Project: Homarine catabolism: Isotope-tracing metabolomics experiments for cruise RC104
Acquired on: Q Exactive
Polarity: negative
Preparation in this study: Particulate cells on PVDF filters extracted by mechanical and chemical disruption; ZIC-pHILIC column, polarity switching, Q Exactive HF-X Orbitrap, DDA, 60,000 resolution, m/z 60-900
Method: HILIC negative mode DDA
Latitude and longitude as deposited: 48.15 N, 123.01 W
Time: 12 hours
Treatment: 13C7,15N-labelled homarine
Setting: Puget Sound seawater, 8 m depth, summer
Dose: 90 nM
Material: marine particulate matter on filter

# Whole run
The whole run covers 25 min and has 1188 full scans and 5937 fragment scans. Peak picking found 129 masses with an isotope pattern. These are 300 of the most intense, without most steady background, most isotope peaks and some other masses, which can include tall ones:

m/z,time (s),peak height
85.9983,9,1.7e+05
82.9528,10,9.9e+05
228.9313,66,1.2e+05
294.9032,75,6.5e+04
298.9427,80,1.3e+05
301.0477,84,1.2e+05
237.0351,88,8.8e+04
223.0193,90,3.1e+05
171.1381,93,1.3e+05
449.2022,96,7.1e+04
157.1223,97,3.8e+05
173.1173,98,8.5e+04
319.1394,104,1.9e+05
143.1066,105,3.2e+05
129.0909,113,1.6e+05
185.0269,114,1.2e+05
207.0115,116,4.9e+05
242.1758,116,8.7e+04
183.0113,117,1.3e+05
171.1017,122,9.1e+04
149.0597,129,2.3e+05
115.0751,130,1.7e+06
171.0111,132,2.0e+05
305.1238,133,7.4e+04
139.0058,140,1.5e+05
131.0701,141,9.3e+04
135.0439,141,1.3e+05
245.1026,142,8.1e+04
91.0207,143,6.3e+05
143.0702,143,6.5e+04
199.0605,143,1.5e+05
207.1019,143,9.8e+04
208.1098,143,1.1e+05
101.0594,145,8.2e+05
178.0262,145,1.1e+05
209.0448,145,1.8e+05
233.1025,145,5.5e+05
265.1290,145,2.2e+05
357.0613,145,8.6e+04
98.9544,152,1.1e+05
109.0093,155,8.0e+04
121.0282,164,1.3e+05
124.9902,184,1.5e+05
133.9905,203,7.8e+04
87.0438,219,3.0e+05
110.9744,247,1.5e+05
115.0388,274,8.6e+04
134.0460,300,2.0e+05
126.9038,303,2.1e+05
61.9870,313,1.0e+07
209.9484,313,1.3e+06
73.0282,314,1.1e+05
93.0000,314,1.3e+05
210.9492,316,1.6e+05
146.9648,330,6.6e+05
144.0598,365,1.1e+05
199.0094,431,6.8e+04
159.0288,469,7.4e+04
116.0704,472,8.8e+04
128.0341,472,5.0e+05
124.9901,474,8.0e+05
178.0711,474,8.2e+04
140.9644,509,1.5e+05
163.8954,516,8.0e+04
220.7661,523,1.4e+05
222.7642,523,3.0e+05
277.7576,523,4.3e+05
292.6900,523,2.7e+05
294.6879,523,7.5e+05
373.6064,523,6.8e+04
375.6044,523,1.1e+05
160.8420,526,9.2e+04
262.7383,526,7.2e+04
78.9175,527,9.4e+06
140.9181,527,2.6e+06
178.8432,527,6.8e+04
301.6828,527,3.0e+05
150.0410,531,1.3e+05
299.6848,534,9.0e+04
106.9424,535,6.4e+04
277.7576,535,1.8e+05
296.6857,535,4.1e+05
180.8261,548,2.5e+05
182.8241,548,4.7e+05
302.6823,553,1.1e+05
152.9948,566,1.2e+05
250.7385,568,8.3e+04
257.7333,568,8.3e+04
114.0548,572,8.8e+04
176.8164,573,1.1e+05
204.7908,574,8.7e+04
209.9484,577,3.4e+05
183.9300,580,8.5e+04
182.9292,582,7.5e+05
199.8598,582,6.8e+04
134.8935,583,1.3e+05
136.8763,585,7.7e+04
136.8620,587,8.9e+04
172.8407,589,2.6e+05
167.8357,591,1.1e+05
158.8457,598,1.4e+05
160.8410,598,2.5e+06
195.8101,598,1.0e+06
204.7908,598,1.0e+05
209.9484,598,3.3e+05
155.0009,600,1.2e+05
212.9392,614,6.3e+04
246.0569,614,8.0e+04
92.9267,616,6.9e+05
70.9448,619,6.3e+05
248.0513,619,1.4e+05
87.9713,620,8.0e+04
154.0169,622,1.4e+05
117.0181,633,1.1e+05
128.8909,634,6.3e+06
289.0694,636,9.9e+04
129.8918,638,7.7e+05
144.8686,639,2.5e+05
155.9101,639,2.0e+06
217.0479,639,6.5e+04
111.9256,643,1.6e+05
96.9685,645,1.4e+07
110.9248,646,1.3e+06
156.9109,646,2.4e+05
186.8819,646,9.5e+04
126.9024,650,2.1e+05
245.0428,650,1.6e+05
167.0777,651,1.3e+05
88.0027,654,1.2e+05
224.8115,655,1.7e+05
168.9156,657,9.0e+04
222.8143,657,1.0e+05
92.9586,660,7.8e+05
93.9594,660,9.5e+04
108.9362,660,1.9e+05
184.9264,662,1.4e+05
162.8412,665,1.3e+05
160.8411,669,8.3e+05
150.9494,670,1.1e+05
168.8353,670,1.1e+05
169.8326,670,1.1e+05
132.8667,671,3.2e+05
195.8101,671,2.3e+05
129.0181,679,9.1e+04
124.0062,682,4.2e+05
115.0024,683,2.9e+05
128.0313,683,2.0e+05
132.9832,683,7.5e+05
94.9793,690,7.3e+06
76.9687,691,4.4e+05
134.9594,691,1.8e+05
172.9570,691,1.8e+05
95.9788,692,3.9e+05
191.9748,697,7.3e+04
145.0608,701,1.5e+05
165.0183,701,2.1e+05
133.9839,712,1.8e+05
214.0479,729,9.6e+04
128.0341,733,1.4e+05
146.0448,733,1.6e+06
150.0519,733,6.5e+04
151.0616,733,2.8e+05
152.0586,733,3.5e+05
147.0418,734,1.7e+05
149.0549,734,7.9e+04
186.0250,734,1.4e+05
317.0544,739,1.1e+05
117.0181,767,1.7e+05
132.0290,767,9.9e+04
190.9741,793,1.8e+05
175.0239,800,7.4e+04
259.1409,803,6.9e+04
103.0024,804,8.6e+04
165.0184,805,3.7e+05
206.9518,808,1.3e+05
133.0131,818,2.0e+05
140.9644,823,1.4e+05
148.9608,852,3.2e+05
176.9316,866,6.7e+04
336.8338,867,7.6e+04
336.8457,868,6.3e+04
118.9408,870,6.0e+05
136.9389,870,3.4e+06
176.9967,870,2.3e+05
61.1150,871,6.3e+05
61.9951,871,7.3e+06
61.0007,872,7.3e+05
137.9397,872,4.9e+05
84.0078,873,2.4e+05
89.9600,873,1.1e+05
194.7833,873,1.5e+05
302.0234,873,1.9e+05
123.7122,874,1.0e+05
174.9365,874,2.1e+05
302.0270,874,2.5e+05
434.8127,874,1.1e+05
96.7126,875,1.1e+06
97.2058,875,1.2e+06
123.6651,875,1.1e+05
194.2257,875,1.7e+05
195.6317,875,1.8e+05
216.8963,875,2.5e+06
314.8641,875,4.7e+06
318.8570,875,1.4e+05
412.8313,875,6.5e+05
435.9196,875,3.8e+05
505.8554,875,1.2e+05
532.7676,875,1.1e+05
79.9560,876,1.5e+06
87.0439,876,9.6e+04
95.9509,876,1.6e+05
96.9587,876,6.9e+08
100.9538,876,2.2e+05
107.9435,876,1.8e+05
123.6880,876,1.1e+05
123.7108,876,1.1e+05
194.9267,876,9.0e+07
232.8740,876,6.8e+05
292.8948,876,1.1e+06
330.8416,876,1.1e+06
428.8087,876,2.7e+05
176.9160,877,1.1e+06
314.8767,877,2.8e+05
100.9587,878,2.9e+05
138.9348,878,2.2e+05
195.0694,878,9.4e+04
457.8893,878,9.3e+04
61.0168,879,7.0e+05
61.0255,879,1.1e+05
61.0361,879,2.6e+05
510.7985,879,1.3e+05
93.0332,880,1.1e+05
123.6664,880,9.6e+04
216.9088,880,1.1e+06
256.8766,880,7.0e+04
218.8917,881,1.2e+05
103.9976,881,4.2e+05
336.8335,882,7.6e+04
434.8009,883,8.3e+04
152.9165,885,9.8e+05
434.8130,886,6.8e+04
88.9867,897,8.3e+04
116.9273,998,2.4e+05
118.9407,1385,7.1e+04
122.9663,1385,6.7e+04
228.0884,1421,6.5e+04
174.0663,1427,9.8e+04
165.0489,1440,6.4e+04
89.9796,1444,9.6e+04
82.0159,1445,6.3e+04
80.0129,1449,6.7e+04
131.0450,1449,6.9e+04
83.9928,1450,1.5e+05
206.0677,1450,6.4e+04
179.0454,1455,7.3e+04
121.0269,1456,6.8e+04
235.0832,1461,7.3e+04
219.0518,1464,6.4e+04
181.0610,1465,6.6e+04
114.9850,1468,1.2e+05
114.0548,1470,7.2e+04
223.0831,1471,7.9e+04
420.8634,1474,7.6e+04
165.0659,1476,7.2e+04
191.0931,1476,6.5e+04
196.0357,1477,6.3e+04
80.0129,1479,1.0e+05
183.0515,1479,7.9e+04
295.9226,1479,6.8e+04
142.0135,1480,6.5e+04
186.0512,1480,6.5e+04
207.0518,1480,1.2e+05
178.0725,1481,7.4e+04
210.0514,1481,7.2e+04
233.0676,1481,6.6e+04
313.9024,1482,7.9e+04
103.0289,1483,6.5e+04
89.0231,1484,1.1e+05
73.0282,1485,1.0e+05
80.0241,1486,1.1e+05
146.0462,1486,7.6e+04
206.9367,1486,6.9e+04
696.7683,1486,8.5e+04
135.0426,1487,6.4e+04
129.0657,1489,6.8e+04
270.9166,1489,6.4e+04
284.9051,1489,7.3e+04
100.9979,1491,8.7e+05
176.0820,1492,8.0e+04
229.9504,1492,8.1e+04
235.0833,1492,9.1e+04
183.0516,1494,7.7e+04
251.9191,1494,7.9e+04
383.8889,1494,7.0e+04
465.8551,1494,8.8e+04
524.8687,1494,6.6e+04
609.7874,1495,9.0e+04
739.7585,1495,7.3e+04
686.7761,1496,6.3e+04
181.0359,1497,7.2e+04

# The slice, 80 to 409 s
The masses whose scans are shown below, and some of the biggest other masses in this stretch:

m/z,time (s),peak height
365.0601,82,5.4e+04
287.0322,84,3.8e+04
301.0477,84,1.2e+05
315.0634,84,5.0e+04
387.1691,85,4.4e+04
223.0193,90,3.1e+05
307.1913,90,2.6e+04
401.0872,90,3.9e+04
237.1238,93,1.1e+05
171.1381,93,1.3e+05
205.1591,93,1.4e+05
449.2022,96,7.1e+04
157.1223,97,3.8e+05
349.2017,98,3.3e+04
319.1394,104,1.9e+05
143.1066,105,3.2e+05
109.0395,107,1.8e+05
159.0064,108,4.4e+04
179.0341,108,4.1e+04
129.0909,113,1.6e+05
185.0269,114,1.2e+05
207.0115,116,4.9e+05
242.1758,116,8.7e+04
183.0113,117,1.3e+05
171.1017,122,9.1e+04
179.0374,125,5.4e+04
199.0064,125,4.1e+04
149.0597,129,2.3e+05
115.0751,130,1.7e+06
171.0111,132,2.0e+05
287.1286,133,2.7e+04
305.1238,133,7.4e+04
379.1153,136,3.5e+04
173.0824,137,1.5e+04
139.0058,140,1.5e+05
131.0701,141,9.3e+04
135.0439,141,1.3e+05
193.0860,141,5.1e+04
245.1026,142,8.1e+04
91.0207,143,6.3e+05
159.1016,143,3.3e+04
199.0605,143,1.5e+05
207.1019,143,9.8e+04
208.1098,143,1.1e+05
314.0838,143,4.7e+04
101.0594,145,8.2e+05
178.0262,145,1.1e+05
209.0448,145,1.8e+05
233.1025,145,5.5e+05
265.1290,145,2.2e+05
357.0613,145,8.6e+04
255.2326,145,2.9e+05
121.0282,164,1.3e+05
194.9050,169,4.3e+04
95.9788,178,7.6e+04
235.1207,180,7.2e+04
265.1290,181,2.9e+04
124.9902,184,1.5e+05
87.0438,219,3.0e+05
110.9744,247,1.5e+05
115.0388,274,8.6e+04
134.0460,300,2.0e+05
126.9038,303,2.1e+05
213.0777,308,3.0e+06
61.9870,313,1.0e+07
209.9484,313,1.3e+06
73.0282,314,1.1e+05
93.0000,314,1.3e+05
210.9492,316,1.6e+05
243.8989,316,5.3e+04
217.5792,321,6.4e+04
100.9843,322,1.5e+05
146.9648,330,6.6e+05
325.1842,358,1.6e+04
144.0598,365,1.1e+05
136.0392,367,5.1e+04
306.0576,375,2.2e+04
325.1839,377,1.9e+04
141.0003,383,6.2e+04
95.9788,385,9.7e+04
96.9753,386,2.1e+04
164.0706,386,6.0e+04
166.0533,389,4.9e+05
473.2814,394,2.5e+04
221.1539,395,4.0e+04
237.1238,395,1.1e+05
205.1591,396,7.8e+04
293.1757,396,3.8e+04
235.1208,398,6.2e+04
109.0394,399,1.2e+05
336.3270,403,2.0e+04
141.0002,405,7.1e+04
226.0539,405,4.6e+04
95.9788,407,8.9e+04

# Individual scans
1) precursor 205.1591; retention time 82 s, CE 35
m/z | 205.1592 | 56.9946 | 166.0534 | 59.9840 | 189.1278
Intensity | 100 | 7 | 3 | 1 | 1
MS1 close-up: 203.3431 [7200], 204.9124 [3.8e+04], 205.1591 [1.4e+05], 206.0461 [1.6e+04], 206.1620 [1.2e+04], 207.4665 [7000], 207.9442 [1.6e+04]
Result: Tentative composition C14H21O-. Possibly formed in the source.

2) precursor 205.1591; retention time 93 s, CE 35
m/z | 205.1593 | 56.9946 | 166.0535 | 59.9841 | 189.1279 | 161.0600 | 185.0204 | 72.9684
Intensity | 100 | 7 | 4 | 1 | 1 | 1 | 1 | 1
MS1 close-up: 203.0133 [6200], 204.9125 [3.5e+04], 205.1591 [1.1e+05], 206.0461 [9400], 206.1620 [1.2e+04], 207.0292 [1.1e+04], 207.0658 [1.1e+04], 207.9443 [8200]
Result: Tentative composition C14H21O-. Possibly formed in the source.

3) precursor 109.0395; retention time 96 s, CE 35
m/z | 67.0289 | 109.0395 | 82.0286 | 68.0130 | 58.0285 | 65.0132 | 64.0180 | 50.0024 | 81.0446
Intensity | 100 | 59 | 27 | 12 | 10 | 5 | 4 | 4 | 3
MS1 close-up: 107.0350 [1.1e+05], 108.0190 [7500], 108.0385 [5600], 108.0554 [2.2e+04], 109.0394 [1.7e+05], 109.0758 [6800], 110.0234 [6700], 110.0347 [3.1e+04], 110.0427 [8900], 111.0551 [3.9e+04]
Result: Losses from the precursor: HCN to 82.0286, C2H2O to 67.0289.

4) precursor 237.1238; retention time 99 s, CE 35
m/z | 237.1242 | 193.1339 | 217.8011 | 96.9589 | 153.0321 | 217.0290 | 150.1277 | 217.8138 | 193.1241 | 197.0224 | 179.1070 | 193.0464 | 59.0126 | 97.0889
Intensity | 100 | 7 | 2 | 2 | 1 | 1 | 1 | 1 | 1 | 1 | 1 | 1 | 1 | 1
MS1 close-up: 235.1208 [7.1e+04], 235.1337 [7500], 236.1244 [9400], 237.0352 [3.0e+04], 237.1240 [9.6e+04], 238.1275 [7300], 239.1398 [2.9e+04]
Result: The ion is C12H17N2O3-. This scan alone may not settle the call.

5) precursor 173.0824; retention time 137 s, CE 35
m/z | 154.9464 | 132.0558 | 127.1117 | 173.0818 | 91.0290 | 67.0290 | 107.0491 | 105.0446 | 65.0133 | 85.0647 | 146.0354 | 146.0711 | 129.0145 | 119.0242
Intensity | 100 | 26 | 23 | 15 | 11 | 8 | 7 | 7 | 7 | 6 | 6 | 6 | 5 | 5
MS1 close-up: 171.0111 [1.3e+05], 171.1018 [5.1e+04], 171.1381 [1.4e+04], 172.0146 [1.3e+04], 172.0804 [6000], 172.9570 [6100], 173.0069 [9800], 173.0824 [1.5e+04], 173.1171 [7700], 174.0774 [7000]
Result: Tentative composition C8H13O4-. This scan alone may not settle the call. Some main peaks are unassigned, so the spectrum may be mixed. The spectrum may be mixed.

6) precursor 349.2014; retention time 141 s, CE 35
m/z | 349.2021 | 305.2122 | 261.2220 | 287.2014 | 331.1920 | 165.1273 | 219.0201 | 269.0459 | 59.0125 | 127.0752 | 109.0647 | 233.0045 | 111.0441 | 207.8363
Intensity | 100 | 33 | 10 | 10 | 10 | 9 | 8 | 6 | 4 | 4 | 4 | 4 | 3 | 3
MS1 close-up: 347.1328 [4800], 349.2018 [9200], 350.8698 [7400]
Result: Ion C20H29O5-, likely [M-H]- of C20H30O5; structure open.

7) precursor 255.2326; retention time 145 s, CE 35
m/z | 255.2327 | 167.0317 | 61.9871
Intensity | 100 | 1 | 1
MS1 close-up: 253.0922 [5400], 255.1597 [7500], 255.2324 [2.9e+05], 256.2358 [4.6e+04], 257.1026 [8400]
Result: Tentative composition C16H31O2-. This scan alone may not settle the call.

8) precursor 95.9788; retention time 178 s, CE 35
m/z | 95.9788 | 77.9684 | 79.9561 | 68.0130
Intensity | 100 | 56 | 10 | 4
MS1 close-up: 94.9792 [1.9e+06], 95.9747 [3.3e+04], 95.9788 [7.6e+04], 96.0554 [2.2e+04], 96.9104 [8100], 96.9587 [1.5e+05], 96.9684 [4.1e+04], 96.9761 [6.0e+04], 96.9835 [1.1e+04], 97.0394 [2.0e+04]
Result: Reads as inorganic or metal-containing ion.

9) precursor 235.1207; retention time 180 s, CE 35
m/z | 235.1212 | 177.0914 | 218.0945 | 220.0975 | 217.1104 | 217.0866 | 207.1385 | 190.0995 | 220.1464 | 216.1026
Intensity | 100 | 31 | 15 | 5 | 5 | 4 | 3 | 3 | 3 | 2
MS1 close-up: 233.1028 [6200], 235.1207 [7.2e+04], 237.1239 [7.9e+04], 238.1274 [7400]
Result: Candidate ion formulas, none certain: C11H15N4O2- 0.84. Top candidate: [M-H]- of C11H16N4O2. Assuming C11H15N4O2-: assigned product ions: 218.0945 C11H12N3O2-, 217.1104 C11H13N4O-, 190.0995 C10H12N3O-. Losses from the precursor: NH3 to 218.0945, H2O to 217.1104.

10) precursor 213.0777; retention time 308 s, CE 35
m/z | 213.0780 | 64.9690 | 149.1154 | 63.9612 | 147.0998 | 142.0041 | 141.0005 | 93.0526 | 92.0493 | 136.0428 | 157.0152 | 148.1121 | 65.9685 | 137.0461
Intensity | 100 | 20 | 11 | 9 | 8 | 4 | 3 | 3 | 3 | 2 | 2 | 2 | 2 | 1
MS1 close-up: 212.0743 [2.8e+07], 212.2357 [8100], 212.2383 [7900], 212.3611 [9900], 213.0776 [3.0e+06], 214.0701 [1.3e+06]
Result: Losses from the precursor: C4H8 to 157.0152. Fragments with one fitting formula: 157.0152 C6H5O5-.

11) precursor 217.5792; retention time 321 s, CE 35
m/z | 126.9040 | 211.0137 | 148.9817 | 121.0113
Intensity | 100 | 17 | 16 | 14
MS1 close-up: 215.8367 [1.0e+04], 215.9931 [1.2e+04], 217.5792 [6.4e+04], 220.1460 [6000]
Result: Reads as inorganic or metal-containing ion.

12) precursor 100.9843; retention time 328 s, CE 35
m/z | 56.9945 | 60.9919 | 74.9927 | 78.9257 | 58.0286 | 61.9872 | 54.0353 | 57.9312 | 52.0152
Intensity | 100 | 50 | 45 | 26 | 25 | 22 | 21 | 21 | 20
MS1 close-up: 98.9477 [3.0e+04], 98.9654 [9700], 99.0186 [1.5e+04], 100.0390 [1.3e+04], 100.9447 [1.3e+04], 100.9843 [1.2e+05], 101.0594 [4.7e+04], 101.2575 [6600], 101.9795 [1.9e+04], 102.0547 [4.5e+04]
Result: Losses from the precursor: CO2 to 56.9945.

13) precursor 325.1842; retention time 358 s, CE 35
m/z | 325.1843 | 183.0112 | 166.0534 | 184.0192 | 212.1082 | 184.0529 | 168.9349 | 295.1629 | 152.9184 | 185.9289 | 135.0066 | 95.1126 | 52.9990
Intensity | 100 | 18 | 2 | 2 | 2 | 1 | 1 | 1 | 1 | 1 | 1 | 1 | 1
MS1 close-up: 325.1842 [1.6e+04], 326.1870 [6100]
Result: Tentative composition C18H29O3S-.

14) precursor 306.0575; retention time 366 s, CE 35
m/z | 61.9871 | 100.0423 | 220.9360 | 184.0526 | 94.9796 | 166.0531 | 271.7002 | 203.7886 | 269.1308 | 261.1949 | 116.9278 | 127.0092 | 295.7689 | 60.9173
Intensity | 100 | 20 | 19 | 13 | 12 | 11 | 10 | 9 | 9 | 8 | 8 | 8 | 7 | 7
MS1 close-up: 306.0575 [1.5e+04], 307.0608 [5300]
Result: Reads as inorganic or metal-containing ion.

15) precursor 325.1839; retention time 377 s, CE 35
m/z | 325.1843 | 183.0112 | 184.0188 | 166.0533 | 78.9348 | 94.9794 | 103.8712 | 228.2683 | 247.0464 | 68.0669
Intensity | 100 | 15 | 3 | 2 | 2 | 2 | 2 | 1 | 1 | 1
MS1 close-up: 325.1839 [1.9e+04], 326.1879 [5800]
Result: [M-H]- of C18H30O3S; a weak lead is Dodecylbenzenesulfonic acid, CCCCCCCCCCCCc1ccc(S(=O)(=O)O)cc1 or something close to it.

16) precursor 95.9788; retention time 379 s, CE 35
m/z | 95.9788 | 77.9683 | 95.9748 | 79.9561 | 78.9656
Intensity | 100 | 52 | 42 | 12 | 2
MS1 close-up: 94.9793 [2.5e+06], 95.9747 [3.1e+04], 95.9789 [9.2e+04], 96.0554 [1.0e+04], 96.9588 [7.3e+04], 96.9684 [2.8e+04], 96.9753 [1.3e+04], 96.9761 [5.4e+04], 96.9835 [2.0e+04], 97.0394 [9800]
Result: Reads as inorganic or metal-containing ion.

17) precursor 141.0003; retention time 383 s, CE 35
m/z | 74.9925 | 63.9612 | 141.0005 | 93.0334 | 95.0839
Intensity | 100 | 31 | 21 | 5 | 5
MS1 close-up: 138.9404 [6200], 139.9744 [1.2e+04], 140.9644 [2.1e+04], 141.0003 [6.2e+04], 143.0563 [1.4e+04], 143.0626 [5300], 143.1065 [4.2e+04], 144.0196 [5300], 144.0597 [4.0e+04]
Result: Reads as inorganic or metal-containing ion. This scan alone may not settle the call.

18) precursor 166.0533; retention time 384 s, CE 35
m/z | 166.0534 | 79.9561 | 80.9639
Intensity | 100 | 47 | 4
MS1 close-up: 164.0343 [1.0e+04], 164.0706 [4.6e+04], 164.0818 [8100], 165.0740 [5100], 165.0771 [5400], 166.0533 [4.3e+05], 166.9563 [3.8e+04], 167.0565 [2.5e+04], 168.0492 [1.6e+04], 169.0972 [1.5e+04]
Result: Reads as inorganic or metal-containing ion. This scan alone may not settle the call.

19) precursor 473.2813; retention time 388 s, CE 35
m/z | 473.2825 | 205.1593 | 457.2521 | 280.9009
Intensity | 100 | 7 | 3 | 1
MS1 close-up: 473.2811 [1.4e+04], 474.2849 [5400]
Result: The ion is C28H42O4P-. This scan alone may not settle the call.

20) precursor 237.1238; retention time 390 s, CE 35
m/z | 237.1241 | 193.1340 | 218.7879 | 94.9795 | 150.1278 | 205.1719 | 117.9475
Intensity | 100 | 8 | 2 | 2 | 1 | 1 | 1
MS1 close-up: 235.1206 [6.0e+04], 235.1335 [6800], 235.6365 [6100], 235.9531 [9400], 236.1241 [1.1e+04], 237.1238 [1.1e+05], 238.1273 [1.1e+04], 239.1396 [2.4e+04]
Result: The ion is C12H17N2O3-. This scan alone may not settle the call.

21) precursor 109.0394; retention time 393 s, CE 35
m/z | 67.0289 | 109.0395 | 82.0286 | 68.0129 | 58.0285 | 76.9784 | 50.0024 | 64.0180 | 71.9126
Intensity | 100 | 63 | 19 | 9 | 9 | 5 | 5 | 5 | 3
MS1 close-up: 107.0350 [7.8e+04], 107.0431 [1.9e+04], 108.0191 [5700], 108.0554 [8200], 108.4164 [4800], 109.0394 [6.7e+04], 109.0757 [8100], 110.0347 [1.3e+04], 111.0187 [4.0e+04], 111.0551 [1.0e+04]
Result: Losses from the precursor: HCN to 82.0286, C2H2O to 67.0289.

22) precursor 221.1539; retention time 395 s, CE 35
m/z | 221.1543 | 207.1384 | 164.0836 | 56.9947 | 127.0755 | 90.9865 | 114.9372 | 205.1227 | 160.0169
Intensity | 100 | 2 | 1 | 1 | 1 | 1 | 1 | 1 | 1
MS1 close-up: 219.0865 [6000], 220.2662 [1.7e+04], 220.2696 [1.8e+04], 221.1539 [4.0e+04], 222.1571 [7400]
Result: The ion is C14H21O2-. This scan alone may not settle the call.

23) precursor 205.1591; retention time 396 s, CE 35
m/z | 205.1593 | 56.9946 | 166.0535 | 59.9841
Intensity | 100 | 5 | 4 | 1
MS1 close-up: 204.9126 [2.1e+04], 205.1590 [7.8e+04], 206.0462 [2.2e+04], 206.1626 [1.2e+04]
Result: Tentative composition C14H21O-. This scan alone may not settle the call.

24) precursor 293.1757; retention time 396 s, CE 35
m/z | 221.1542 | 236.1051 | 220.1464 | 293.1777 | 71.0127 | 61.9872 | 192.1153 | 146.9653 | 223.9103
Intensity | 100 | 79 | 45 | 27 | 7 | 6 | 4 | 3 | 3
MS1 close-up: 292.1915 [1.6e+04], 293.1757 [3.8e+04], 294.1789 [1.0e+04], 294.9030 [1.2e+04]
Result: The ion is C17H25O4-.

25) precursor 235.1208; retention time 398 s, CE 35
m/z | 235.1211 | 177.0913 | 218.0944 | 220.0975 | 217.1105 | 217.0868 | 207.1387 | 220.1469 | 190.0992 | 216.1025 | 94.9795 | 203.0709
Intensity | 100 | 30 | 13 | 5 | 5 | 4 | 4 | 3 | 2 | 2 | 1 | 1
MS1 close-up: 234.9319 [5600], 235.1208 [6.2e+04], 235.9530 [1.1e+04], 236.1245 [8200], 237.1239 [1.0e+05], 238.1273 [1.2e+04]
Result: Candidate ion formulas, none certain: C11H15N4O2- 0.77. Top candidate: [M-H]- of C11H16N4O2. Assuming C11H15N4O2-: assigned ions: 218.0944 C11H12N3O2-, 217.1105 C11H13N4O-, 190.0992 C10H12N3O-. Losses from the precursor: NH3 to 218.0944, H2O to 217.1105.

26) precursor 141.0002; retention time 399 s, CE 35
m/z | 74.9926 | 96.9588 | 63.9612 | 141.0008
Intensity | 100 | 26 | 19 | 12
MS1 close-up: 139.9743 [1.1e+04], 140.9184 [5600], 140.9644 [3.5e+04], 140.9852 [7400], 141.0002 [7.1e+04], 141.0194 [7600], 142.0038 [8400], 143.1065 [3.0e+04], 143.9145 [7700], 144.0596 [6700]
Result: Reads as inorganic or metal-containing ion. This scan alone may not settle the call.

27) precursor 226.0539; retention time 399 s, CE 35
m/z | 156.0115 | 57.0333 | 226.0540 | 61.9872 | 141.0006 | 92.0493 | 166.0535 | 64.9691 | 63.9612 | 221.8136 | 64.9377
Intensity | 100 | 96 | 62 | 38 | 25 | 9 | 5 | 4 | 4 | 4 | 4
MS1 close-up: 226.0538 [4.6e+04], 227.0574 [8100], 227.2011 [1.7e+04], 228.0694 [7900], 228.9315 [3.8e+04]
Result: Tentative composition C10H12NO3S-.

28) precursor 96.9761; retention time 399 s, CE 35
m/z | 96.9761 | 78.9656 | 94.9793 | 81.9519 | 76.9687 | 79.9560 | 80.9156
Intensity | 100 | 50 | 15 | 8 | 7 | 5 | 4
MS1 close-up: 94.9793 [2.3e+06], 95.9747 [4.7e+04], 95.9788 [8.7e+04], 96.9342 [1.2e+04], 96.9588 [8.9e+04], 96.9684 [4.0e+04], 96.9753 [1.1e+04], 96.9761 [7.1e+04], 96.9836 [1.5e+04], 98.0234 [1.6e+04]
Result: Reads as inorganic or metal-containing ion. The spectrum may be mixed.

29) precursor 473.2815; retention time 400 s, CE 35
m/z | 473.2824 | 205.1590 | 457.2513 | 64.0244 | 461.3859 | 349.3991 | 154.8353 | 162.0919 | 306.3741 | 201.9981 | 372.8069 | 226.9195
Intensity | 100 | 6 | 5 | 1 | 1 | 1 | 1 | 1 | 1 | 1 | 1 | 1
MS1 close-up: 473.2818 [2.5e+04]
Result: The ion is C28H42O4P-. This scan alone may not settle the call.

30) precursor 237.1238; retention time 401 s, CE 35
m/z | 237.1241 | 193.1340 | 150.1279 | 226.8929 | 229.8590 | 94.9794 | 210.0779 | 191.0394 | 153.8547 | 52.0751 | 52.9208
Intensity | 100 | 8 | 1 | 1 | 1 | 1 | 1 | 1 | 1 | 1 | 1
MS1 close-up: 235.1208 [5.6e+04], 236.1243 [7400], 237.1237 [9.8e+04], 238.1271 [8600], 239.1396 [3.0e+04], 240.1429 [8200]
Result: The ion is C12H17N2O3-. This scan alone may not settle the call.

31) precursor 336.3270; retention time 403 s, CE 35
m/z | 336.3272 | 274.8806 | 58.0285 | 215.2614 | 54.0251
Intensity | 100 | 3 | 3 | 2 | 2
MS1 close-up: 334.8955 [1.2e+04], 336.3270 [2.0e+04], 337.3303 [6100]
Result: Tentative composition C22H42NO-.

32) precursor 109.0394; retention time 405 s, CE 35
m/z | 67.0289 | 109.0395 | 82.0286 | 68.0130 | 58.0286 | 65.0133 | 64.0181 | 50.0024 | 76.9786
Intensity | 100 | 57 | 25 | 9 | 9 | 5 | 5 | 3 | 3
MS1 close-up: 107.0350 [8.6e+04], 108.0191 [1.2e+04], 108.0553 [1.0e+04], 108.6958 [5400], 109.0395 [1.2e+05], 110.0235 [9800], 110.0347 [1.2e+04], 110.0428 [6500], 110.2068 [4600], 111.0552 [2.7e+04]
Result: Losses from the precursor: HCN to 82.0286, C2H2O to 67.0289.

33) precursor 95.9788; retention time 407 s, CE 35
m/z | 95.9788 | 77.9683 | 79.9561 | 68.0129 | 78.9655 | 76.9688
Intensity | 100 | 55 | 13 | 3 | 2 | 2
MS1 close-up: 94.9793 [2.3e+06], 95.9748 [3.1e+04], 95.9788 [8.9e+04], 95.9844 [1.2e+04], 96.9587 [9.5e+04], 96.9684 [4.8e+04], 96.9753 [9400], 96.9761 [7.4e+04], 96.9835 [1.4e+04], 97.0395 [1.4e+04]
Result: Reads as inorganic or metal-containing ion.

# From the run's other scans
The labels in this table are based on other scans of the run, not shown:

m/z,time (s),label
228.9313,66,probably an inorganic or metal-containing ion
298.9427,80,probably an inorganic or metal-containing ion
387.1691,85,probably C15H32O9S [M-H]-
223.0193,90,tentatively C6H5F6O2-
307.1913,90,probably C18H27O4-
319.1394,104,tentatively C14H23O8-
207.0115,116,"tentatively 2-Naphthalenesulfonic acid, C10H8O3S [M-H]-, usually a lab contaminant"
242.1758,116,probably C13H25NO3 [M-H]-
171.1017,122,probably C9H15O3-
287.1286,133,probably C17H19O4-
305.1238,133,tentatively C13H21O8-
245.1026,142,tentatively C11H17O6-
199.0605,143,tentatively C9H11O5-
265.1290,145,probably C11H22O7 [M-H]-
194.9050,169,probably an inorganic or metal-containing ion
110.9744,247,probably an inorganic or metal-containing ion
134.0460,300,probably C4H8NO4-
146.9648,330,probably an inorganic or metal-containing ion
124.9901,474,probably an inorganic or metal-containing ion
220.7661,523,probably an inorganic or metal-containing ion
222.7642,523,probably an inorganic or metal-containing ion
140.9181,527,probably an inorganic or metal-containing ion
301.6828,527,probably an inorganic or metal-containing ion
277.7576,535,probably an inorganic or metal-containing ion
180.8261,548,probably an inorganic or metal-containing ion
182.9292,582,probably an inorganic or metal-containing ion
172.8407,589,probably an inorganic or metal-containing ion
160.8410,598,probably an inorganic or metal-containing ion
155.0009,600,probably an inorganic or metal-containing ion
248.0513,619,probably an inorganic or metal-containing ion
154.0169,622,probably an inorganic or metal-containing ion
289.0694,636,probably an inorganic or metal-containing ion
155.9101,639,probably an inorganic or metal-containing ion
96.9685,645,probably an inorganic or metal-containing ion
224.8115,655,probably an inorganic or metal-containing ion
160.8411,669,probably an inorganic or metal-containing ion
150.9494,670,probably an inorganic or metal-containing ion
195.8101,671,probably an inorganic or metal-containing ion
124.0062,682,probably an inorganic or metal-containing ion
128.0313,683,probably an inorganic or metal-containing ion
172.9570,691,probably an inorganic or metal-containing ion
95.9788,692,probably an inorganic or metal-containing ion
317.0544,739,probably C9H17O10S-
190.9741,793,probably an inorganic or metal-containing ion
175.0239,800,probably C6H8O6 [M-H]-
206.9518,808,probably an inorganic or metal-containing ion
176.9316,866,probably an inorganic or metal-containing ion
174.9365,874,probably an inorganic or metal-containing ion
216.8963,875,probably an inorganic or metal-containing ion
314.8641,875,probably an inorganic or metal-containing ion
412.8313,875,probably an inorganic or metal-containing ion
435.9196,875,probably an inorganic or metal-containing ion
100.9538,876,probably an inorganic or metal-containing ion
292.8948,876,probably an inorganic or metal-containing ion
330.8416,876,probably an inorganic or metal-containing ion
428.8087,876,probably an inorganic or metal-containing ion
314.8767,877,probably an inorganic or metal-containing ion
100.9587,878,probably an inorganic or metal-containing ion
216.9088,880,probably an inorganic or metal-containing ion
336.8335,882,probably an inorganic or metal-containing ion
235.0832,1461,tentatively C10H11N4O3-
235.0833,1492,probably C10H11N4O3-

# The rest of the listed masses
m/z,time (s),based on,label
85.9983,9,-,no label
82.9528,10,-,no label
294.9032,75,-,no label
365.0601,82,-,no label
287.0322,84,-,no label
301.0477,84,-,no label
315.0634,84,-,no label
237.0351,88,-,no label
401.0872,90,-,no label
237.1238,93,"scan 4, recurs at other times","probably C12H17N2O3- (perhaps background, or a peak's tail)"
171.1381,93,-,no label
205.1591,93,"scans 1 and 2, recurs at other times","tentatively C14H21O- (perhaps background, or a peak's tail)"
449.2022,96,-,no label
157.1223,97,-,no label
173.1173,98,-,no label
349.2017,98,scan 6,probably C20H30O5 [M-H]-
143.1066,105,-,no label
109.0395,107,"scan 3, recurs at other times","no label (perhaps background, or a peak's tail)"
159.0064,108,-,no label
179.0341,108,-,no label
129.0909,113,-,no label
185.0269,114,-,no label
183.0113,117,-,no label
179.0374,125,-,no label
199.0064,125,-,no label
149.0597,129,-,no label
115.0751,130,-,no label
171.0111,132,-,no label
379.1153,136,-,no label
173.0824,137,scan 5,tentatively C8H13O4- (the spectrum may be mixed)
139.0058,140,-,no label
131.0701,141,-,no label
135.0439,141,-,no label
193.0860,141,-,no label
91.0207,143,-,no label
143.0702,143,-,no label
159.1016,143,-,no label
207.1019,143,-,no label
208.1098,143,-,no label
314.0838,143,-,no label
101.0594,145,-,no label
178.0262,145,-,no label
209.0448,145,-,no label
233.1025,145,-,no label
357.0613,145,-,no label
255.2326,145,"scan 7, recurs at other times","tentatively C16H31O2- (perhaps background, or a peak's tail)"
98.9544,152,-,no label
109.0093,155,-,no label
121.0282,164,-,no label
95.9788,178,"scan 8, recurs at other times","probably an inorganic or metal-containing ion (perhaps background, or a peak's tail)"
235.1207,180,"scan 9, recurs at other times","no label (perhaps background, or a peak's tail)"
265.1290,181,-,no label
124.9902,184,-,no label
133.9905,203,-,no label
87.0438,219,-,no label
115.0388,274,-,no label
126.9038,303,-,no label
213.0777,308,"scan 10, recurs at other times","no label (perhaps background, or a peak's tail)"
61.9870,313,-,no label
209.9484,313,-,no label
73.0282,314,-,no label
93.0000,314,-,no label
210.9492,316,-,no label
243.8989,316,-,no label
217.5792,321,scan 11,probably an inorganic or metal-containing ion
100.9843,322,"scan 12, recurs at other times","no label (perhaps background, or a peak's tail)"
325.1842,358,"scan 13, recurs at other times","tentatively C18H29O3S- (perhaps background, or a peak's tail)"
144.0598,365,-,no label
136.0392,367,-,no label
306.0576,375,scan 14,probably an inorganic or metal-containing ion
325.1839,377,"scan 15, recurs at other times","tentatively Dodecylbenzenesulfonic acid or an isomer, C18H30O3S [M-H]-, usually a lab contaminant (perhaps background, or a peak's tail)"
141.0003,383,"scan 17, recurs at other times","probably an inorganic or metal-containing ion (perhaps background, or a peak's tail)"
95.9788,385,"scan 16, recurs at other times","probably an inorganic or metal-containing ion (perhaps background, or a peak's tail)"
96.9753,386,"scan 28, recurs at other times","probably an inorganic or metal-containing ion (perhaps background, or a peak's tail)"
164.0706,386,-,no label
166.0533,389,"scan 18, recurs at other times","probably an inorganic or metal-containing ion (perhaps background, or a peak's tail)"
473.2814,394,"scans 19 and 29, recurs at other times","probably C28H42O4P- (perhaps background, or a peak's tail)"
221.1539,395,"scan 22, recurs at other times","probably C14H21O2- (perhaps background, or a peak's tail)"
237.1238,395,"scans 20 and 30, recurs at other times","probably C12H17N2O3- (perhaps background, or a peak's tail)"
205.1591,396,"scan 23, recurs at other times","tentatively C14H21O- (perhaps background, or a peak's tail)"
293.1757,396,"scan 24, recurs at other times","probably C17H25O4- (perhaps background, or a peak's tail)"
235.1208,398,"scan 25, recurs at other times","no label (perhaps background, or a peak's tail)"
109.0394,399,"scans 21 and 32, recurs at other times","no label (perhaps background, or a peak's tail)"
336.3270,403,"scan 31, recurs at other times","tentatively C22H42NO- (perhaps background, or a peak's tail)"
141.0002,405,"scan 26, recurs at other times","probably an inorganic or metal-containing ion (perhaps background, or a peak's tail)"
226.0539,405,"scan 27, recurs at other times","tentatively C10H12NO3S- (perhaps background, or a peak's tail)"
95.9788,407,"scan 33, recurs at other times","probably an inorganic or metal-containing ion (perhaps background, or a peak's tail)"
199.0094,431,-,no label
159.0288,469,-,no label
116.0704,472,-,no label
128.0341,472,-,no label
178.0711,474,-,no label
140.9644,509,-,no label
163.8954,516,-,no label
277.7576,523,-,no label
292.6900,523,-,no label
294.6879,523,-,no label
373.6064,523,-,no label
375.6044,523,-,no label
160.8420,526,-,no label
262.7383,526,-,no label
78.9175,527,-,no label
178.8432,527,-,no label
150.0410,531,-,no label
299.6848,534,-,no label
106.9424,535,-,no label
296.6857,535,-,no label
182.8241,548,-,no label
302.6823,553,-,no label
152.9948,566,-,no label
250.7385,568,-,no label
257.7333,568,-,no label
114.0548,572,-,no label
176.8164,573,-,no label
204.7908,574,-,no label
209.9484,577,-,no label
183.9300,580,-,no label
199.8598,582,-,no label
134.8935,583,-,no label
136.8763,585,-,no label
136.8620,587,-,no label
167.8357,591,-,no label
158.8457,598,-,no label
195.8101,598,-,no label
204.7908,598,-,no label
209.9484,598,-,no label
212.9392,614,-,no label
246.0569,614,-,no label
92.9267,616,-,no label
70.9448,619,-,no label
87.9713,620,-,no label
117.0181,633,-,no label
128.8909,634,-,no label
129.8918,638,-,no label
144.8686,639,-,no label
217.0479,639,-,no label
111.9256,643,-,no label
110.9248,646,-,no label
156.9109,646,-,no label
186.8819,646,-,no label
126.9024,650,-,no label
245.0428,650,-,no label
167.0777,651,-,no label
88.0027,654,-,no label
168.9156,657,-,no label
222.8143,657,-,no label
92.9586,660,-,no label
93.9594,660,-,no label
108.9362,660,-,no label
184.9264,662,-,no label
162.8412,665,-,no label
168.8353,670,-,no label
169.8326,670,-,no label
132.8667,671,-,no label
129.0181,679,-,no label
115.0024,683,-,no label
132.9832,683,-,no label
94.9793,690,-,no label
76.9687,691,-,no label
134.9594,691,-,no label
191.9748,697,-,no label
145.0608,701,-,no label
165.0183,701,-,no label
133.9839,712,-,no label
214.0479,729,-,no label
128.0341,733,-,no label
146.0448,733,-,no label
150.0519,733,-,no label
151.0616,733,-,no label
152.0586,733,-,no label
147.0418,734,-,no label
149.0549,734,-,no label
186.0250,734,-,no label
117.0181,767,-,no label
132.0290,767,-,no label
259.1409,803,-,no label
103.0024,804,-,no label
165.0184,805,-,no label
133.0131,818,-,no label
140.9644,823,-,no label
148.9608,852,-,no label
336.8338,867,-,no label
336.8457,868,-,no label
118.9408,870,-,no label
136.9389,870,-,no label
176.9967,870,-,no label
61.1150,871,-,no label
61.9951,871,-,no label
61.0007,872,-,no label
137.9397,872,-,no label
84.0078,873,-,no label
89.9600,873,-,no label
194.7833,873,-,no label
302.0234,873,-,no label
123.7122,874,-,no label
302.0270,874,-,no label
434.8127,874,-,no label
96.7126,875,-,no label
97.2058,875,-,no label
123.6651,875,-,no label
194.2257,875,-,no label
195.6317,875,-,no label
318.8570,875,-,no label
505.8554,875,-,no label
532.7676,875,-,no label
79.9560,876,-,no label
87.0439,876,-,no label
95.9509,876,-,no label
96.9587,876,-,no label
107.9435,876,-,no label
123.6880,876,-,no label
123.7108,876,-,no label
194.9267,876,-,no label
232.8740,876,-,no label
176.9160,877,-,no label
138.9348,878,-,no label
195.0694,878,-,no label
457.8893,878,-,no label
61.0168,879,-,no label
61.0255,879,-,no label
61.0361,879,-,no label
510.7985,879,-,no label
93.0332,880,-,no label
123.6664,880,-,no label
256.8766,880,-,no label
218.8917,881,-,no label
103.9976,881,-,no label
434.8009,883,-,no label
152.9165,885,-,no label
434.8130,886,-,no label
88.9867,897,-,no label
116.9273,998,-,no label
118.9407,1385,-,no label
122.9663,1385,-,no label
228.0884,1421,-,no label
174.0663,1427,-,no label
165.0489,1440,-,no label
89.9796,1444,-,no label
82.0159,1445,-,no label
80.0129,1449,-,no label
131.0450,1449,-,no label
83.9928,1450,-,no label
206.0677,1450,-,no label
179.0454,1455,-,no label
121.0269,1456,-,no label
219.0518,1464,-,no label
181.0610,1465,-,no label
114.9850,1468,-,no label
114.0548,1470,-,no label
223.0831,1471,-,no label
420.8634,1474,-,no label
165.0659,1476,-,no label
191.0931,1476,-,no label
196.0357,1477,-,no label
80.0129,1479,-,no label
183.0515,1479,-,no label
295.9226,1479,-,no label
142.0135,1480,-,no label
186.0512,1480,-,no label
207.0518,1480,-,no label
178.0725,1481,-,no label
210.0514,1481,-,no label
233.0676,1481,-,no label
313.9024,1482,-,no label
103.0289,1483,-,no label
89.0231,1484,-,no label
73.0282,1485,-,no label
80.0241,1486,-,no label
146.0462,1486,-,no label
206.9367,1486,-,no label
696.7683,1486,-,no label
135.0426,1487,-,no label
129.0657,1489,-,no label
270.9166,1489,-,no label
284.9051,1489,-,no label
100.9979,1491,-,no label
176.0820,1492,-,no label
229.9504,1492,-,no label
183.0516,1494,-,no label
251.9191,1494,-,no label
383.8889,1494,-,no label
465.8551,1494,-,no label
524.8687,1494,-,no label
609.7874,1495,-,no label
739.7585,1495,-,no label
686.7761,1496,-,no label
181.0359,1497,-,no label